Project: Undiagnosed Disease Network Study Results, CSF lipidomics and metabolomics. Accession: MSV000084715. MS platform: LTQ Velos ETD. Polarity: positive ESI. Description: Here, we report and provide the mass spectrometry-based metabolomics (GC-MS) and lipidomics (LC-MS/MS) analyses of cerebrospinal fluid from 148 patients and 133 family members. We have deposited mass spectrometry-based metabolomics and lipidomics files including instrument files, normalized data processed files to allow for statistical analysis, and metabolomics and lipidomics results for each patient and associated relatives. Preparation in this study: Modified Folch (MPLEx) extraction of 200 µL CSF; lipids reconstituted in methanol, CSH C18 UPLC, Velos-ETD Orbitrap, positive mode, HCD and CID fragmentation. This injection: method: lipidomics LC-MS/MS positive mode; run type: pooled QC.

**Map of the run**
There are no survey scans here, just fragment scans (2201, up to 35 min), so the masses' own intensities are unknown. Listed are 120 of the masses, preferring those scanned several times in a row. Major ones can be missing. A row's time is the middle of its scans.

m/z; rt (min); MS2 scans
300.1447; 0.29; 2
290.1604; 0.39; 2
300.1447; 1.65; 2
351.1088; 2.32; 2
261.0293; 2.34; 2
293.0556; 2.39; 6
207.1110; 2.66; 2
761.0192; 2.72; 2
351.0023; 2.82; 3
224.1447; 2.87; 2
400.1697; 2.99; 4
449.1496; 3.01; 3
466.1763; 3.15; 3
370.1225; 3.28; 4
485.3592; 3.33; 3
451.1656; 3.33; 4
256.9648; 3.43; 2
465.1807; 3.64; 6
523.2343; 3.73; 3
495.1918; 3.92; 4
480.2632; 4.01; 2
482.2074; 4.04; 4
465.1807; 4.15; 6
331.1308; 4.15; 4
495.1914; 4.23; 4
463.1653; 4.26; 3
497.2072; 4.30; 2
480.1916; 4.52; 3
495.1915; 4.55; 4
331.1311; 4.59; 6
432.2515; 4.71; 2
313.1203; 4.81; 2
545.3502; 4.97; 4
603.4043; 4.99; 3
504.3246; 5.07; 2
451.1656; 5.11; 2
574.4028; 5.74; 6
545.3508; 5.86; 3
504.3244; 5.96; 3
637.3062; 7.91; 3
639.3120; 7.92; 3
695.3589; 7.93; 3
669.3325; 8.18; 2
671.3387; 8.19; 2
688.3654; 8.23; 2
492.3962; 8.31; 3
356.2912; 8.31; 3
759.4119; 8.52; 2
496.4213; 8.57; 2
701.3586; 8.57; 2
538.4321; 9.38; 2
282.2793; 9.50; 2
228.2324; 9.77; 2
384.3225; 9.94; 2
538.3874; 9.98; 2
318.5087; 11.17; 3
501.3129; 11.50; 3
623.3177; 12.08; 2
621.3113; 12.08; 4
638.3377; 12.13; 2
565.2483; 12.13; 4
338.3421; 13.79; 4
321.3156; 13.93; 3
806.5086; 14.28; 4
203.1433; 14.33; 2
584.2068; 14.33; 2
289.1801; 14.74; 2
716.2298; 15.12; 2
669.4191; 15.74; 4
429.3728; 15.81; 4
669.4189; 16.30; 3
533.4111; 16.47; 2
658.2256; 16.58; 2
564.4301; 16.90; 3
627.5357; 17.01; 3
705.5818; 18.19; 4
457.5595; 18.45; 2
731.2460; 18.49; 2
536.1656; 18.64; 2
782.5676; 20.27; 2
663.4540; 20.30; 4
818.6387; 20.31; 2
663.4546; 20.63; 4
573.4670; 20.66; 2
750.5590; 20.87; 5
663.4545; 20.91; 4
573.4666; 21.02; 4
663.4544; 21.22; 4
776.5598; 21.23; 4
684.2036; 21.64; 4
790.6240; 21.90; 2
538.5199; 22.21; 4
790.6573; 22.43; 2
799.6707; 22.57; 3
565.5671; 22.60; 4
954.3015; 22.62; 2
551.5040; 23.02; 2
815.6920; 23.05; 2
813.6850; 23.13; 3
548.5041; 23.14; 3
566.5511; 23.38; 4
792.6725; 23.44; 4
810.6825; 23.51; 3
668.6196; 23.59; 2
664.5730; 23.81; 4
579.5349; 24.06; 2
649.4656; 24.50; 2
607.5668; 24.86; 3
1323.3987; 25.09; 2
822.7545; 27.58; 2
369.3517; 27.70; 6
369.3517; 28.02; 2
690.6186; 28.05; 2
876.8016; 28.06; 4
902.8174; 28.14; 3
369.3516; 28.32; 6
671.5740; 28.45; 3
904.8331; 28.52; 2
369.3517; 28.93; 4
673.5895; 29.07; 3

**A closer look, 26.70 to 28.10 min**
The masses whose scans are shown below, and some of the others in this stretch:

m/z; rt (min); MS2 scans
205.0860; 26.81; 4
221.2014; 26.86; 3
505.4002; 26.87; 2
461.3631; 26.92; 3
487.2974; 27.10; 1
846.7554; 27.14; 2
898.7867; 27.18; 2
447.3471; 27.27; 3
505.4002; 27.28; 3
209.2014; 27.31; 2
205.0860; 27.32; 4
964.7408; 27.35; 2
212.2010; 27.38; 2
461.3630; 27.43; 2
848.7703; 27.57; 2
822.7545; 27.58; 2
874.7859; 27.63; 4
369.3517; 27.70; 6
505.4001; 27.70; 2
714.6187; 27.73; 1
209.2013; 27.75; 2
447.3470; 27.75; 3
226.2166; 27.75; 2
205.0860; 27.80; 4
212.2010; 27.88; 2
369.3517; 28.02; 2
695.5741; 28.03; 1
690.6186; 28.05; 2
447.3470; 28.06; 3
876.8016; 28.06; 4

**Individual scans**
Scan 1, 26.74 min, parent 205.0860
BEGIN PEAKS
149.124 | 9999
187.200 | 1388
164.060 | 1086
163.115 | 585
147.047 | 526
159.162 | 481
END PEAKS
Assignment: Composition C12H13O3+; not identified further. A better scan would help confirm this. Some main peaks are unassigned, so the spectrum may be mixed.

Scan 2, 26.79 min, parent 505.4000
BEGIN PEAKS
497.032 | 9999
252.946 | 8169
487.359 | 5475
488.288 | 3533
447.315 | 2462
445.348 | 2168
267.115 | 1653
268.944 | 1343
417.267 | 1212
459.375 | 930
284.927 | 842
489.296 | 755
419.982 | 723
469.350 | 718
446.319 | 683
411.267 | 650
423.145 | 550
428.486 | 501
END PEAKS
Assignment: Ion formula probably C30H53N2O4+. A better scan would help confirm this.

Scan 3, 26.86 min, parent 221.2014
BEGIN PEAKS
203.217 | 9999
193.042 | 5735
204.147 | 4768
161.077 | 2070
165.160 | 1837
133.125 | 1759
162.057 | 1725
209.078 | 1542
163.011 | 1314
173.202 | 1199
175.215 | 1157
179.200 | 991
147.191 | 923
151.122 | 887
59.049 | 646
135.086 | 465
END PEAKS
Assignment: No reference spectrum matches. No formula scored well. Small ions: 173.202 C10H25N2+.

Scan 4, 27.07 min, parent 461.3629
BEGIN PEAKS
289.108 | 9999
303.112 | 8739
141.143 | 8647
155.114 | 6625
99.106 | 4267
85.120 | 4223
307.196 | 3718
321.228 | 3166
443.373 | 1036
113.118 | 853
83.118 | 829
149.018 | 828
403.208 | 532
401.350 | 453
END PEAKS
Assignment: Ion formula probably C29H49O4+. A better scan would help confirm this. Some main peaks are unassigned, so the spectrum may be mixed.

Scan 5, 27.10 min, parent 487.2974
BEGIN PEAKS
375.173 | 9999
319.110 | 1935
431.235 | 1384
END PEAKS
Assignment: [M+H]+ of C29H43O4P; best candidate, uncertain: CC(C)(C)c1cc2c(c(C(C)(C)C)c1)OP(=O)(O)Oc1c(cc(C(C)(C)C)cc1C(C)(C)C)C2.
Chance of each structure for C29H43O4P [M+H]+: 0.54 CC(C)(C)c1cc2c(c(C(C)(C)C)c1)OP(=O)(O)Oc1c(cc(C(C)(C)C)cc1C(C)(C)C)C2; 0.04 CC(C)(C)c1ccc2c(C(C)(C)C)c1Cc1c(C(C)(C)C)ccc(c1C(C)(C)C)OP(=O)(O)O2; 0.04 COP1(=O)Oc2c(cc(C(C)(C)C)cc2C(C)(C)C)-c2cc(C(C)(C)C)cc(C(C)(C)C)c2O1; 0.04 CC(C)(C)c1cc2c(c(C(C)(C)C)c1)Cc1c(cc(C(C)(C)C)cc1C(C)(C)C)OP(=O)(O)O2; 0.34 something else

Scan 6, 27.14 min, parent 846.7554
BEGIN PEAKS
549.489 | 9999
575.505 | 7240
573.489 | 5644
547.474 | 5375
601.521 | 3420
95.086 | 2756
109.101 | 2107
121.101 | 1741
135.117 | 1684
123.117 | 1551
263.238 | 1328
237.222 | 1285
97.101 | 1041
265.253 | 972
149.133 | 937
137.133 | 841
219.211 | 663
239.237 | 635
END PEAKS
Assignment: Level 3: TG 50:3 | C53H96O6 | [M+NH4]+. Only the total of carbons and double bonds is known.

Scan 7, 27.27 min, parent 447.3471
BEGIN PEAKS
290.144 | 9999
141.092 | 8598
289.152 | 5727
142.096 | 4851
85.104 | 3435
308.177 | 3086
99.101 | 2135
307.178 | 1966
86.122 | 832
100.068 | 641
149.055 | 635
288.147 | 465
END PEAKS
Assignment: Ion formula probably C28H47O4+. Some main peaks are unassigned, so the spectrum may be mixed.

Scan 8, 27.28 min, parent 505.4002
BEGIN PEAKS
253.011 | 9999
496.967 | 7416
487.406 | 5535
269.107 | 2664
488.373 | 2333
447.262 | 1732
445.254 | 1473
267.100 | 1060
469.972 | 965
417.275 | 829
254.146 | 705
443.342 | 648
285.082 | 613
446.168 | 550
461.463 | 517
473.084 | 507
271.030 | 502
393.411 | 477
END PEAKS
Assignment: Ion formula probably C30H53N2O4+. A better scan would help confirm this. Some main peaks are unassigned, so the spectrum may be mixed.

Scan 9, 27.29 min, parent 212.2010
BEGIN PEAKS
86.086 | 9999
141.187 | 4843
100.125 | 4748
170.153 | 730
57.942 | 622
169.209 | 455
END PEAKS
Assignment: Ion formula probably C13H26NO+. A better scan would help confirm this.

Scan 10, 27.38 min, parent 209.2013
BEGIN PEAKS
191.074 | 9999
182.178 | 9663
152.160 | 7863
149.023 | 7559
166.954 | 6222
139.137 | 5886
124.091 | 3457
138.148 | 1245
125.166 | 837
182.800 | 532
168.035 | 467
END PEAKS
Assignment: Composition C13H25N2+; not identified further. A better scan would help confirm this.

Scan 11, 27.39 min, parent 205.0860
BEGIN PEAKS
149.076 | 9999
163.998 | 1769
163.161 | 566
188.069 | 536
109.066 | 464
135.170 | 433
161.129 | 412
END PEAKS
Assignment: Ion formula probably C12H13O3+. A better scan would help confirm this. Some main peaks are unassigned, so the spectrum may be mixed.

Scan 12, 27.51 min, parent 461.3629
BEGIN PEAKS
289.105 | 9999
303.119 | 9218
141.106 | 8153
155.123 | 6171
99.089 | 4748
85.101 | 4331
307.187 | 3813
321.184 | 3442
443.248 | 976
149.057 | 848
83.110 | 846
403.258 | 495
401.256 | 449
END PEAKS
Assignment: Composition C29H49O4+; not identified further. A better scan would help confirm this. Some main peaks are unassigned, so the spectrum may be mixed.

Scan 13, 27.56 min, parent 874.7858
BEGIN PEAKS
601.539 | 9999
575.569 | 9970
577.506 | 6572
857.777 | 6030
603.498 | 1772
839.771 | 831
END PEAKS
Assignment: Ion formula probably C55H104NO6+. A better scan would help confirm this.

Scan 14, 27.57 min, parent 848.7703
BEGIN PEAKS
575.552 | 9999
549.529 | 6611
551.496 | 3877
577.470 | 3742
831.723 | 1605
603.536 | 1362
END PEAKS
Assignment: Ion formula probably C53H102NO6+. A better scan would help confirm this.

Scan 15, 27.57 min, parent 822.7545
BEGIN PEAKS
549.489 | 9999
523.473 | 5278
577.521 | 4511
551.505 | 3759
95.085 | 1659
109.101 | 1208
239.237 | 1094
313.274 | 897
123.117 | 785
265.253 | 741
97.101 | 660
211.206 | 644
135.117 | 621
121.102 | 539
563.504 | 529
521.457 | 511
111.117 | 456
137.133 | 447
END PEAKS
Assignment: triacylglycerol; TG 48:1; C51H96O6; [M+NH4]+. Sum composition; the individual chains are not resolved.

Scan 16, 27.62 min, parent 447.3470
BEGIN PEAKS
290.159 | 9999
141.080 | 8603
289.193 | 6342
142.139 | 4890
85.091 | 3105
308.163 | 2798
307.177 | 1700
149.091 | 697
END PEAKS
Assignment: Ion formula probably C28H47O4+. A better scan would help confirm this. Some main peaks are unassigned, so the spectrum may be mixed.

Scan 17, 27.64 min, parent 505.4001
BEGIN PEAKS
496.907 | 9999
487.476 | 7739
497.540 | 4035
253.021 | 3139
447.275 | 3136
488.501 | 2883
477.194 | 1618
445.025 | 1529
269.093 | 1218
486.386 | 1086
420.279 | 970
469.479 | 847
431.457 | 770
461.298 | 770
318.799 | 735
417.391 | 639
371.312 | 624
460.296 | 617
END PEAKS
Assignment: Ion formula probably C30H53N2O4+. A better scan would help confirm this.

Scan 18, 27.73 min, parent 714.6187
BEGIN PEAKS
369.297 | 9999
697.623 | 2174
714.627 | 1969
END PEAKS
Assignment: Ion formula probably C49H80NO2+. A better scan would help confirm this. Some main peaks are unassigned, so the spectrum may be mixed.

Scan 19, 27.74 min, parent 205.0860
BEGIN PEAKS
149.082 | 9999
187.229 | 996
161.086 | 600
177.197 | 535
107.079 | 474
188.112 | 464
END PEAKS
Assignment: Ion formula probably C12H13O3+. A better scan would help confirm this. Some main peaks are unassigned, so the spectrum may be mixed.

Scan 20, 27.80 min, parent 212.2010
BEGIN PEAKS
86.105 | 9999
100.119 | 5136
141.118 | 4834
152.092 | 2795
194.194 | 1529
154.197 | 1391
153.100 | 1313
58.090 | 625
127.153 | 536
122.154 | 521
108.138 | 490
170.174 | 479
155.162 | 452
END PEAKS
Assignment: Ion formula probably C13H26NO+. Some main peaks are unassigned, so the spectrum may be mixed.

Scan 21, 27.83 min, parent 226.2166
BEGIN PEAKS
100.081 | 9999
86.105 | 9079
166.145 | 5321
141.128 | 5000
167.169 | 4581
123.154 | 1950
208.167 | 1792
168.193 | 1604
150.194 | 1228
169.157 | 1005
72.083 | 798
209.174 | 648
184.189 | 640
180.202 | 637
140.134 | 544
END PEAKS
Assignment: Ion formula probably C14H28NO+. A better scan would help confirm this. Some main peaks are unassigned, so the spectrum may be mixed.

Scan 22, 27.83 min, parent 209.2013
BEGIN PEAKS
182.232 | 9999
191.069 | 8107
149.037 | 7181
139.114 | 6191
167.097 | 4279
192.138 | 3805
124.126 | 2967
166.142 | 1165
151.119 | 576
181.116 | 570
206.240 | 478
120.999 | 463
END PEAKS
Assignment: Composition C13H25N2+; not identified further. A better scan would help confirm this.

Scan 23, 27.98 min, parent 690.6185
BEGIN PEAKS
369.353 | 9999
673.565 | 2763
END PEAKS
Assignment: [M+NH4]+ of CE 20:4, C47H76O2 (rule-based lipid annotation). The chain is known only by its carbons and double bonds.

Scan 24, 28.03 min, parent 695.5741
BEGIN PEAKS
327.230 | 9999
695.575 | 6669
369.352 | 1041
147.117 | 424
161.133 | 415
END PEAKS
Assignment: Elutes with scan 23, and the two masses fit one molecule, C47H76O2, as [M+NH4]+ there and [M+Na]+ here. Probably CE 20:4, C47H76O2, as [M+Na]+.

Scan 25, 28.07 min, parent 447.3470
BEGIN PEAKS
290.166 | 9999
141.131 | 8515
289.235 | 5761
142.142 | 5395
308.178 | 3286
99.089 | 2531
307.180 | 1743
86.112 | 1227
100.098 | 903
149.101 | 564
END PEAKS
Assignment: Ion formula probably C28H47O4+. A better scan would help confirm this. Some main peaks are unassigned, so the spectrum may be mixed.

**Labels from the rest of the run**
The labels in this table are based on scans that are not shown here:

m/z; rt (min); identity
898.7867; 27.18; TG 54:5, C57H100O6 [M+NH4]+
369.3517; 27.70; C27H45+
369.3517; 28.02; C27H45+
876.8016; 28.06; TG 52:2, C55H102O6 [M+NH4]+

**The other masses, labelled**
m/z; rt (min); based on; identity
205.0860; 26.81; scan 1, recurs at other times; probably C12H13O3+ (the spectrum may be mixed) (perhaps background, or a peak's tail)
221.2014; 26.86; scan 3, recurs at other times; not assigned (perhaps background, or a peak's tail)
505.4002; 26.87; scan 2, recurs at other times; tentatively C30H53N2O4+ (perhaps background, or a peak's tail)
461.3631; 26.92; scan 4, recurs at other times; tentatively C29H49O4+ (the spectrum may be mixed) (perhaps background, or a peak's tail)
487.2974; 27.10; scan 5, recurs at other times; tentatively CC(C)(C)c1cc2c(c(C(C)(C)C)c1)OP(=O)(O)Oc1c(cc(C(C)(C)C)cc1C(C)(C)C)C2, C29H43O4P [M+H]+, usually a lab contaminant (perhaps background, or a peak's tail)
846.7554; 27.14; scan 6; TG 50:3, C53H96O6 [M+NH4]+
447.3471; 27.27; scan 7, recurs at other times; tentatively C28H47O4+ (the spectrum may be mixed) (perhaps background, or a peak's tail)
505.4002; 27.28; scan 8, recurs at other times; tentatively C30H53N2O4+ (the spectrum may be mixed) (perhaps background, or a peak's tail)
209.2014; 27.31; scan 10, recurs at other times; probably C13H25N2+ (perhaps background, or a peak's tail)
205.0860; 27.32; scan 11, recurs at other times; tentatively C12H13O3+ (the spectrum may be mixed) (perhaps background, or a peak's tail)
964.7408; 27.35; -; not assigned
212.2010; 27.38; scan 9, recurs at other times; tentatively C13H26NO+ (perhaps background, or a peak's tail)
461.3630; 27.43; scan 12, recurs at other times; probably C29H49O4+ (the spectrum may be mixed) (perhaps background, or a peak's tail)
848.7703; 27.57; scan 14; tentatively C53H102NO6+
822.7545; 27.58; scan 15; TG 48:1, C51H96O6 [M+NH4]+
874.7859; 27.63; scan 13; tentatively C55H104NO6+
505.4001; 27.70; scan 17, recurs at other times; tentatively C30H53N2O4+ (perhaps background, or a peak's tail)
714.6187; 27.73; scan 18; tentatively C49H80NO2+ (the spectrum may be mixed)
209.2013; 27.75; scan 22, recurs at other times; probably C13H25N2+ (perhaps background, or a peak's tail)
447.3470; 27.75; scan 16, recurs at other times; tentatively C28H47O4+ (the spectrum may be mixed) (perhaps background, or a peak's tail)
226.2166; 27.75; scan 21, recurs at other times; tentatively C14H28NO+ (the spectrum may be mixed) (perhaps background, or a peak's tail)
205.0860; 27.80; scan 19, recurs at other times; tentatively C12H13O3+ (the spectrum may be mixed) (perhaps background, or a peak's tail)
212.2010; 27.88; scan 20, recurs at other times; tentatively C13H26NO+ (the spectrum may be mixed) (perhaps background, or a peak's tail)
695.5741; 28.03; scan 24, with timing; probably [M+Na]+ of the molecule that gives 690.6186 (CE 20:4)
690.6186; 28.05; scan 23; CE 20:4, C47H76O2 [M+NH4]+
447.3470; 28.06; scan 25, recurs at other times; tentatively C28H47O4+ (the spectrum may be mixed) (perhaps background, or a peak's tail)

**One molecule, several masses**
- At 28.05 min, 2 masses probably come from one molecule, CE 20:4 (C47H76O2): 690.6186 [M+NH4]+ and 695.5741 [M+Na]+.